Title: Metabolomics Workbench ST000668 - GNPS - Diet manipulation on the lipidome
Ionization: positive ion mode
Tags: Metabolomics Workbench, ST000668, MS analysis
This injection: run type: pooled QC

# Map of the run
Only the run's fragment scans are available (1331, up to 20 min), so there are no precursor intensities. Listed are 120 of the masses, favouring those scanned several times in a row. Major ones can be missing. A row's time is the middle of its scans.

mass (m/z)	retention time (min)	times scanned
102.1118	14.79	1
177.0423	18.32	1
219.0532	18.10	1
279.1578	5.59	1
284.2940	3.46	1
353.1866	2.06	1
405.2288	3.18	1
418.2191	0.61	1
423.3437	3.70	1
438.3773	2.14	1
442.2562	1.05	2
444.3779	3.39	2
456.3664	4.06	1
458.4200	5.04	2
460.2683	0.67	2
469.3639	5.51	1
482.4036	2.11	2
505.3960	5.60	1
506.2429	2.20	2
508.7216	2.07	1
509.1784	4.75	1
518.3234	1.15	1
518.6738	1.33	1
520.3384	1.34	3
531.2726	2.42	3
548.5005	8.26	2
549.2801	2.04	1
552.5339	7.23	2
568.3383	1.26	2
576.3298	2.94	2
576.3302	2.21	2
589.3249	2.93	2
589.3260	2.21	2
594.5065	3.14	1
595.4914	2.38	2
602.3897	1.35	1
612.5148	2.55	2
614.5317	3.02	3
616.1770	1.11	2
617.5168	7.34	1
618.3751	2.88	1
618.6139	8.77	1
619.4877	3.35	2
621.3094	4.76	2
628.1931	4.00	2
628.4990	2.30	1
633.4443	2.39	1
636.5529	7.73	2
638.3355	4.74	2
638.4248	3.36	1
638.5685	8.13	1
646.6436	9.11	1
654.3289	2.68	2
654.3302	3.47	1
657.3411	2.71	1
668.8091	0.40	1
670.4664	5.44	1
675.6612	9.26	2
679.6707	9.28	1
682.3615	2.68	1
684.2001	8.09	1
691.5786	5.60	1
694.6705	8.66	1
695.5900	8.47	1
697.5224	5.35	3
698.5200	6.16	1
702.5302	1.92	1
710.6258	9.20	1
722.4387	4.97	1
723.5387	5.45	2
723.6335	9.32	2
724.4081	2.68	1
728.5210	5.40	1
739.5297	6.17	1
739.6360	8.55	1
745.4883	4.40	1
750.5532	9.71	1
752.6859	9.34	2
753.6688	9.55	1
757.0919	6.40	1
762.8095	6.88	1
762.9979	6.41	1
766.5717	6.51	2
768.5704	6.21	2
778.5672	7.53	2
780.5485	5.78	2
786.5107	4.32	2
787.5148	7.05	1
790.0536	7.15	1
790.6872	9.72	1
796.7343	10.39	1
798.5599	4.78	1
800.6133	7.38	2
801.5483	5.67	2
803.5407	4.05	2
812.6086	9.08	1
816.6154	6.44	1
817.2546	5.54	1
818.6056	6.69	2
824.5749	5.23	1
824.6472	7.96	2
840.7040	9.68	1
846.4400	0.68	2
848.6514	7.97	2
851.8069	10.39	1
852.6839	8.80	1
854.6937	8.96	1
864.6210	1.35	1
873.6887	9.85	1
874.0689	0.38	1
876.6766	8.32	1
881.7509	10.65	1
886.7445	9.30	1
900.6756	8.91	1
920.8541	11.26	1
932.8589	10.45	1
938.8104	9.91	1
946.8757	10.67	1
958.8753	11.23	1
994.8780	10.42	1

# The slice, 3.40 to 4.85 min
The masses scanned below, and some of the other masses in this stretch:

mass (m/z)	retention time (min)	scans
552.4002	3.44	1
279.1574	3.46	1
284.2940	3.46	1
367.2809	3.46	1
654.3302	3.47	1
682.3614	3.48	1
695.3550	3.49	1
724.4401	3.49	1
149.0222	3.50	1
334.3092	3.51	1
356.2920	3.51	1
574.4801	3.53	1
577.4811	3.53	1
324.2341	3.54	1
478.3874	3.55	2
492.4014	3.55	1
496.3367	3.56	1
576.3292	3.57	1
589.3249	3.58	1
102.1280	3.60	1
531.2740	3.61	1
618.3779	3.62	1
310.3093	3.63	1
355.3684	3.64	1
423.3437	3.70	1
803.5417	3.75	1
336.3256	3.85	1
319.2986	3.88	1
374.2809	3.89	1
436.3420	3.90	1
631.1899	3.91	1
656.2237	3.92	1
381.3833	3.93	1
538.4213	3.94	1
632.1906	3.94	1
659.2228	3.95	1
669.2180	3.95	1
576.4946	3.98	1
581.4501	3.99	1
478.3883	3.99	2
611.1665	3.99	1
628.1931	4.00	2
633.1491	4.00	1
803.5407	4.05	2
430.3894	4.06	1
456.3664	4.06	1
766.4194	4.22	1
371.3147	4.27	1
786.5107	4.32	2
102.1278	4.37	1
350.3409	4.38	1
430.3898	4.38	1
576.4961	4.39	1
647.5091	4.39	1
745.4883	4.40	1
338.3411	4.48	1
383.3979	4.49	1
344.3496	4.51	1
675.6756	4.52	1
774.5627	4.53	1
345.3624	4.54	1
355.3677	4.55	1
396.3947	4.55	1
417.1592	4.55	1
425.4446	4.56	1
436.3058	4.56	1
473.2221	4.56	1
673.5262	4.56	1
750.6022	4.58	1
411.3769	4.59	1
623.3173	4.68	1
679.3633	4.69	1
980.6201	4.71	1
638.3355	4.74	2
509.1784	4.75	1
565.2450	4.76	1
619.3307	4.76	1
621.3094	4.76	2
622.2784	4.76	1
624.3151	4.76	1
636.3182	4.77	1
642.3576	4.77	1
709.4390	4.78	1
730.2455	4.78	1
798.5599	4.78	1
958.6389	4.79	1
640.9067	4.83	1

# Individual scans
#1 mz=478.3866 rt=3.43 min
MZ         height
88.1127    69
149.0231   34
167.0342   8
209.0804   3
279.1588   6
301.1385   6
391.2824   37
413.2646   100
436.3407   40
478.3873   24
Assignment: Best ion formula, uncertain: C29H52NO4+. This scan alone may not settle the call. Estimated probability 0.78.
Annotated peaks: 88.1127 = C5H14N+ | 149.0231 = C8H5O3+ | 167.0342 = C8H7O4+ | 279.1588 = C16H23O4+ | 391.2824 = C24H39O4+ loss of C5H13N | 436.3407 = C26H46NO4+ loss of C3H6 | 478.3873 = C29H52NO4+ precursor

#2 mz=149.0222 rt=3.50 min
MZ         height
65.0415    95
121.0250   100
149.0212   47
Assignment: Best ion formula, uncertain: C8H5O3+.

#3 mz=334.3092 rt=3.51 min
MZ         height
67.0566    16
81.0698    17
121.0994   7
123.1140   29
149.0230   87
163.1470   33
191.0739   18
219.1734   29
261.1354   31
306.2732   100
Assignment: Best ion formula, uncertain: C22H40NO+. Much of the strong signal is not assigned to this ion.

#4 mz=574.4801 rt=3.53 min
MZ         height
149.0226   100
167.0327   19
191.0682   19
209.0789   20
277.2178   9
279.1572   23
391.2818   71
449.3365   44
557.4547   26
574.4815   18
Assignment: Best ion formula, uncertain: C36H64NO4+. Estimated probability 0.55.
Annotated peaks: 149.0226 = C8H5O3+ | 167.0327 = C8H7O4+ | 277.2178 = C18H29O2+ | 279.1572 = C16H23O4+ | 391.2818 = C24H39O4+ | 557.4547 = C36H61O4+ loss of NH3 | 574.4815 = C36H64NO4+ precursor

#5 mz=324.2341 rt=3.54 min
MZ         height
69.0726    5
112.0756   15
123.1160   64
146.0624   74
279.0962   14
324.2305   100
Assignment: Ranked ion formulas (unconfirmed): C19H34NOS+ 0.88. If right, neutral C19H33NOS, [M+H]+. Assuming C19H34NOS+: fragment formulas: 146.0624 C6H12NOS+, 123.1160 C9H15+, 112.0756 C6H10NO+. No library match.

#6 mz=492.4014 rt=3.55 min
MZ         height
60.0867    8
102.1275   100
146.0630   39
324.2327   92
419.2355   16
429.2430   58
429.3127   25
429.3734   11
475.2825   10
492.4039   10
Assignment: Best ion formula, uncertain: C30H54NO4+. This scan alone may not settle the call.

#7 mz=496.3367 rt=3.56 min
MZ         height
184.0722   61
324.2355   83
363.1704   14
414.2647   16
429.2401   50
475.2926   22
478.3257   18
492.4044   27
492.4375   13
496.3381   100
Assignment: Best ion formula, uncertain: C24H51NO7P+.

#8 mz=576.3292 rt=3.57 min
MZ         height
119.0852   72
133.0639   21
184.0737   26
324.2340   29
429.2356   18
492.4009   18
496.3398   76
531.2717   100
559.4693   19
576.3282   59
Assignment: Mass differences fit C2H7N to 531.2717. Low-mass fragments fit 119.0852 C9H11+. No formula scored well. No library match.

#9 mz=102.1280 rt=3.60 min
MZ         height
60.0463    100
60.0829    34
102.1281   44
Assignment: Best ion formula, uncertain: C6H16N+. Much of the strong signal is not assigned to this ion.

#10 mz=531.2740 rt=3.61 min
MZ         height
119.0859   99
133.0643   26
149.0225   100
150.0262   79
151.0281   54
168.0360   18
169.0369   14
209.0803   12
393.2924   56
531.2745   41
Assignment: Low-mass fragments fit 119.0859 C9H11+. No formula scored well. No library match.

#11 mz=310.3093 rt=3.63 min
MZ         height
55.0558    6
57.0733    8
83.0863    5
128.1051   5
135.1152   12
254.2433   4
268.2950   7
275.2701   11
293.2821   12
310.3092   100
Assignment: Ion formula C20H40NO+; adduct and structure open. This scan alone may not settle the call.

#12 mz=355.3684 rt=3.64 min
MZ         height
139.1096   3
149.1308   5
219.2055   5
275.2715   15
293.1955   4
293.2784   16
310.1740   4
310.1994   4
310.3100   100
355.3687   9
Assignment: Best ion formula, uncertain: C22H47N2O+. This scan alone may not settle the call. Estimated probability 0.70.
Annotated peaks: 310.3100 = C20H40NO+ loss of C2H7N | 355.3687 = C22H47N2O+ precursor
Structure candidates for C22H46N2O [M+H]+, most likely first: N-[2-(dimethylamino)ethyl]octadecanamide, CCCCCCCCCCCCCCCCCC(=O)NCCN(C)C 0.27 | something else 0.73

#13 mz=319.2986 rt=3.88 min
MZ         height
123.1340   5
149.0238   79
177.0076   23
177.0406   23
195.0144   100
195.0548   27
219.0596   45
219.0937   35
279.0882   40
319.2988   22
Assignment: Best ion formula, uncertain: C22H39O+. This ion alone may not settle the call. Much of the strong signal is not assigned to this ion.

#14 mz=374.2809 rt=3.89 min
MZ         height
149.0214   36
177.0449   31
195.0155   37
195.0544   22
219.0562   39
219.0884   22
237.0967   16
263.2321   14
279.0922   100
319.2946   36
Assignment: Best ion formula, uncertain: C22H41KNO+. This ion alone may not settle the call. Much of the strong signal is not assigned to this ion.

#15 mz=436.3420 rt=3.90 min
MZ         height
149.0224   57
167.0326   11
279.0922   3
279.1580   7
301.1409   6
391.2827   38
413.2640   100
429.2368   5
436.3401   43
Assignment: Ion C26H46NO4+, likely [M+NH4]+ of C26H42O4; structure open. This scan alone may not settle the call. Estimated probability 0.87.
Annotated peaks: 149.0224 = C8H5O3+ | 167.0326 = C8H7O4+ | 279.1580 = C16H23O4+ | 391.2827 = C24H39O4+ loss of C2H7N | 436.3401 = C26H46NO4+ precursor

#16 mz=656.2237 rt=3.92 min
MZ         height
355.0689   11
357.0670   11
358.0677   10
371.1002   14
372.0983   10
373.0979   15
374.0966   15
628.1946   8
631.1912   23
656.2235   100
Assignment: Reads as siloxane background ion. This scan alone may not settle the call. Estimated probability 0.92.

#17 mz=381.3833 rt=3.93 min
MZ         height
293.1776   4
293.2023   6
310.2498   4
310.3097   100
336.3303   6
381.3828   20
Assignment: Best ion formula, uncertain: C24H49N2O+. This scan alone may not settle the call. Estimated probability 0.69.
Annotated peaks: 310.3097 = C20H40NO+ loss of C4H9N | 381.3828 = C24H49N2O+ precursor

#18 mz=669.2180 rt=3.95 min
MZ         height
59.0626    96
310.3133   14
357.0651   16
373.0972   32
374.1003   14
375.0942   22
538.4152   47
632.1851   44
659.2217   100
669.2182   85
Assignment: Reads as siloxane background ion. This scan alone may not settle the call. Estimated probability 0.93.

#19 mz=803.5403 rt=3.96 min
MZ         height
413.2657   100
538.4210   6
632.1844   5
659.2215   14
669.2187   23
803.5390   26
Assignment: Best ion formula, uncertain: C48H76NaO8+. Estimated probability 0.71.

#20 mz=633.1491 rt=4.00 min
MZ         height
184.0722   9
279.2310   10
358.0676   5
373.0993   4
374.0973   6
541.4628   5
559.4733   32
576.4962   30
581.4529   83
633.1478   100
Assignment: Reads as siloxane background ion. This scan alone may not settle the call. Estimated probability 0.93.

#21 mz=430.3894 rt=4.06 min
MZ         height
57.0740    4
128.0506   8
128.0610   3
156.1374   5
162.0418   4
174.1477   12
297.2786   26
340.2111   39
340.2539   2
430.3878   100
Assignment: Ion formula C25H52NO4+; adduct and structure open. This scan alone may not settle the call.

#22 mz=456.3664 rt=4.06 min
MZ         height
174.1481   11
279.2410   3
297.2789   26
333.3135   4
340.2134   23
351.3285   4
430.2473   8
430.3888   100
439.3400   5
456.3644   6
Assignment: Best ion formula, uncertain: C26H50NO5+. This scan alone may not settle the call. Much of the strong signal is not assigned to this ion.

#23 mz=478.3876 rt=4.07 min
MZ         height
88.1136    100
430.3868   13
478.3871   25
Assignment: Best ion formula, uncertain: C29H52NO4+. This scan alone may not settle the call. Much of the strong signal is not assigned to this ion.

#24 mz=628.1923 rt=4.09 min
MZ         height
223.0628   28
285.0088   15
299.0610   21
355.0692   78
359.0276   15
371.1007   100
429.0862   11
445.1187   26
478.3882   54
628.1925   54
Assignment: Reads as siloxane background ion. Estimated probability 0.95.

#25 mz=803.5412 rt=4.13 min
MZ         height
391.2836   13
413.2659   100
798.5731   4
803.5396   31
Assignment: Best ion formula, uncertain: C48H76NaO8+. Estimated probability 0.87.

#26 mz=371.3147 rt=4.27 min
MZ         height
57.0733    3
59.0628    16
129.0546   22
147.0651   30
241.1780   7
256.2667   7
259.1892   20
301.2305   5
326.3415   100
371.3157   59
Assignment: Ion formula C22H43O4+; adduct and structure open. This scan alone may not settle the call.

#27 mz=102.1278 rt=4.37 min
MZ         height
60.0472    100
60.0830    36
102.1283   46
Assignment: Best ion formula, uncertain: C6H16N+. Much of the strong signal is not assigned to this ion.

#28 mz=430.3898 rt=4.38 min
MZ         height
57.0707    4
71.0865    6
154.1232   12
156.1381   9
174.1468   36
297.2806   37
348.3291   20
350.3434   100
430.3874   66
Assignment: Best ion formula, uncertain: C25H52NO4+. Estimated probability 0.60.
Annotated peaks: 71.0865 = C5H11+ | 154.1232 = C9H16NO+ | 156.1381 = C9H18NO+ | 297.2806 = C19H37O2+ | 350.3434 = C23H44NO+ | 430.3874 = C25H52NO4+ precursor

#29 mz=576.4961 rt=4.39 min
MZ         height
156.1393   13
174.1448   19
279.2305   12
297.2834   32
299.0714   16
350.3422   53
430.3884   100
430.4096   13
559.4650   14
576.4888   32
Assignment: Ion formula C36H66NO4+; adduct and structure open. This scan alone may not settle the call. Estimated probability 0.94.
Annotated peaks: 156.1393 = C9H18NO+ | 279.2305 = C18H31O2+ | 350.3422 = C23H44NO+ | 430.3884 = C25H52NO4+

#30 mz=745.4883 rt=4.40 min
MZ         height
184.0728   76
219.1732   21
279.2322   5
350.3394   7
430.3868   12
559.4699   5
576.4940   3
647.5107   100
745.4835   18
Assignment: Mass differences fit H3PO4 to 647.5107. Ranked ion formulas (unconfirmed): C35H75N2O10P2+ 0.11. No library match.

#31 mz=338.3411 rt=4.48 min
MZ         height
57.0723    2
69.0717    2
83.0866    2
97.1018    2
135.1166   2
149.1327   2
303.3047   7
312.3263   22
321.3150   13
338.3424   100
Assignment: Ion formula C22H44NO+; adduct and structure open. Estimated probability 1.00.
Annotated peaks: 83.0866 = C6H11+ | 97.1018 = C7H13+ | 135.1166 = C10H15+ | 149.1327 = C11H17+ | 303.3047 = C22H39+ loss of H2O + NH3 | 312.3263 = C20H42NO+ loss of C2H2 | 321.3150 = C22H41O+ loss of NH3 | 338.3424 = C22H44NO+ precursor

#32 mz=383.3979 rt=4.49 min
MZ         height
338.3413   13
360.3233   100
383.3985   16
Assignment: Ion formula C24H51N2O+; adduct and structure open. This scan alone may not settle the call. Much of the strong signal is not assigned to this ion.

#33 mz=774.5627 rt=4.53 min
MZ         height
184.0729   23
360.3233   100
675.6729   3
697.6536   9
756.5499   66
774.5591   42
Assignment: A weak lead: PC 34:2;O, C42H80NO9P, [M+H]+. This scan alone may not settle the call. Estimated probability 0.69.
Annotated peaks: 184.0729 = C5H15NO4P+ | 756.5499 = C42H79NO8P+ loss of H2O | 774.5591 = C42H81NO9P+ precursor

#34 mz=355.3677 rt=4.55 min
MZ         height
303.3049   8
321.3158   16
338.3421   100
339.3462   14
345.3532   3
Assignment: Ion formula C22H47N2O+; adduct and structure open. This ion alone may not settle the call. Estimated probability 0.91.
Annotated peaks: 338.3421 = C22H44NO+ loss of NH3

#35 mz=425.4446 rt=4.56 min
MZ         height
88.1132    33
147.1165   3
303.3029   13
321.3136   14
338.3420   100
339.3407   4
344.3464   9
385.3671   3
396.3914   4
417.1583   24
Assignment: Ion formula C27H57N2O+; adduct and structure open. Estimated probability 0.97.
Annotated peaks: 88.1132 = C5H14N+ | 338.3420 = C22H44NO+ loss of C5H13N

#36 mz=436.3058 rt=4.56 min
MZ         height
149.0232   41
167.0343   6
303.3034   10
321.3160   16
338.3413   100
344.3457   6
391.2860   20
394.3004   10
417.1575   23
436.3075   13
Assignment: Mass differences fit CH3NO to 391.2860. Ranked ion formulas (unconfirmed): C22H46NO5S+ 0.16. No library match.

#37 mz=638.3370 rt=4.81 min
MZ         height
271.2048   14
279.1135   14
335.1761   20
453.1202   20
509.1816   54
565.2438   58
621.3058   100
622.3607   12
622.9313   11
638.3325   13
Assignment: Best ion formula, uncertain: C33H54NO7P2+. Estimated probability 0.59.
Annotated peaks: 271.2048 = C19H27O+ | 453.1202 = C21H27O7P2+ | 509.1816 = C25H35O7P2+ | 565.2438 = C29H43O7P2+ loss of C4H11N | 621.3058 = C33H51O7P2+ loss of NH3 | 638.3325 = C33H54NO7P2+ precursor
Structure candidates for C33H50O7P2 [M+NH4]+, most likely first: CC(C)(C)c1ccc(OP2OCC3(CO2)COP(=O)(Oc2ccc(C(C)(C)C)cc2C(C)(C)C)OC3)c(C(C)(C)C)c1 0.39 | something else 0.61

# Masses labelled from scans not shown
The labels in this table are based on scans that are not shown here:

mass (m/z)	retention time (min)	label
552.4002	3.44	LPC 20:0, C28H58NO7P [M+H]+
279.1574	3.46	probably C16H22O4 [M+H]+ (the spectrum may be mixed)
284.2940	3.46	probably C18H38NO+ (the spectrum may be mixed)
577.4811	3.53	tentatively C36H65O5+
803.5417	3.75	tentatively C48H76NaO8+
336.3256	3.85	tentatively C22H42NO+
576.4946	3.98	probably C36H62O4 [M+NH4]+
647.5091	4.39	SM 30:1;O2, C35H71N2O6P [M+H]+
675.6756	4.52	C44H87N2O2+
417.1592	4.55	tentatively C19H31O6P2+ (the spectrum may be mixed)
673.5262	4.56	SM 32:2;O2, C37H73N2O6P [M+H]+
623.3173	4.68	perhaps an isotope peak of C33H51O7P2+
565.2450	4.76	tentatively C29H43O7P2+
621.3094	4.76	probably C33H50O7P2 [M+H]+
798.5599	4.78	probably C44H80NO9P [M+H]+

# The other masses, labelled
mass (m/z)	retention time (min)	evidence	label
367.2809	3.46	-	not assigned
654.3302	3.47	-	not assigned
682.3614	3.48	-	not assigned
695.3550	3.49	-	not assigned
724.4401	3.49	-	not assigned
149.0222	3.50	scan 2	tentatively C8H5O3+
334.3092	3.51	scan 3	tentatively C22H40NO+ (the spectrum may be mixed)
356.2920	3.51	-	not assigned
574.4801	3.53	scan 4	tentatively C36H64NO4+
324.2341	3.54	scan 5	not assigned
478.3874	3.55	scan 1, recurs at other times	tentatively C29H52NO4+ (perhaps background, or a peak's tail)
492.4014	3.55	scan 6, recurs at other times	tentatively C30H54NO4+ (perhaps background, or a peak's tail)
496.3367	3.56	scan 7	tentatively C24H51NO7P+
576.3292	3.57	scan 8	not assigned
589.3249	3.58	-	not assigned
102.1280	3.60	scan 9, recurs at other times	tentatively C6H16N+ (the spectrum may be mixed) (perhaps background, or a peak's tail)
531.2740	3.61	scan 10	not assigned
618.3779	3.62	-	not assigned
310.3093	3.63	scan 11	probably C20H40NO+
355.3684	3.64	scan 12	tentatively C22H47N2O+
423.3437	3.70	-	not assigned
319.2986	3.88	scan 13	tentatively C22H39O+ (the spectrum may be mixed)
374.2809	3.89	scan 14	tentatively C22H41KNO+ (the spectrum may be mixed)
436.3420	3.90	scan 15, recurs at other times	probably C26H42O4 [M+NH4]+ (perhaps background, or a peak's tail)
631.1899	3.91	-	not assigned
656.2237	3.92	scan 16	probably a siloxane background ion
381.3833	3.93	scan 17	tentatively C24H49N2O+
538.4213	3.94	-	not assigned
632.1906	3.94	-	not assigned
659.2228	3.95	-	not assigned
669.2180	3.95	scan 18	probably a siloxane background ion
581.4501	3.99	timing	probably [M+Na]+ of the molecule that gives 576.4946 (C36H62O4)
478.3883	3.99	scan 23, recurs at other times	tentatively C29H52NO4+ (the spectrum may be mixed) (perhaps background, or a peak's tail)
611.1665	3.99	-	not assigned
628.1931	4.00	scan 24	probably a siloxane background ion
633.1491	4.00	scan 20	probably a siloxane background ion
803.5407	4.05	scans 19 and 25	tentatively C48H76NaO8+
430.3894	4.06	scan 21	probably C25H52NO4+
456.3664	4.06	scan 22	tentatively C26H50NO5+ (the spectrum may be mixed)
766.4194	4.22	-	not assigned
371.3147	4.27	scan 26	probably C22H43O4+
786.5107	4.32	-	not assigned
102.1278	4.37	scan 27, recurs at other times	tentatively C6H16N+ (the spectrum may be mixed) (perhaps background, or a peak's tail)
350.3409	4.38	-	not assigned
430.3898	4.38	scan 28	tentatively C25H52NO4+
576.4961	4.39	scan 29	probably C36H66NO4+
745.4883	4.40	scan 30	not assigned
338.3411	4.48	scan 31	C22H44NO+
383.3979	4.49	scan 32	probably C24H51N2O+ (the spectrum may be mixed)
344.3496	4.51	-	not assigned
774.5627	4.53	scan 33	tentatively PC 34:2;O, C42H80NO9P [M+H]+
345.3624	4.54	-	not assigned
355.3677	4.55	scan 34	probably C22H47N2O+
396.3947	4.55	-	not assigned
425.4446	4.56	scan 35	C27H57N2O+
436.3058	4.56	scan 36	not assigned
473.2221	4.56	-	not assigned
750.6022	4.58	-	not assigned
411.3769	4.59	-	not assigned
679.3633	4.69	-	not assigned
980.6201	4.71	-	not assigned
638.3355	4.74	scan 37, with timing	probably [M+NH4]+ of the molecule that gives 621.3094 (C33H50O7P2)
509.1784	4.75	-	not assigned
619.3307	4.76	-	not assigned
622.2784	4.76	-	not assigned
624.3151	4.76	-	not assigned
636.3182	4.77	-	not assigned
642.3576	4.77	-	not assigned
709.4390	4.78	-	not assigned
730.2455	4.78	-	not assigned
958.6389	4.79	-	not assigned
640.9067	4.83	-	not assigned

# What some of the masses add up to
- At 3.98 min, 2 masses probably come from one molecule, C36H62O4: 576.4946 [M+NH4]+ and 581.4501 [M+Na]+.
- At 4.76 min, 2 masses probably come from one molecule, C33H50O7P2: 621.3094 [M+H]+ and 638.3355 [M+NH4]+.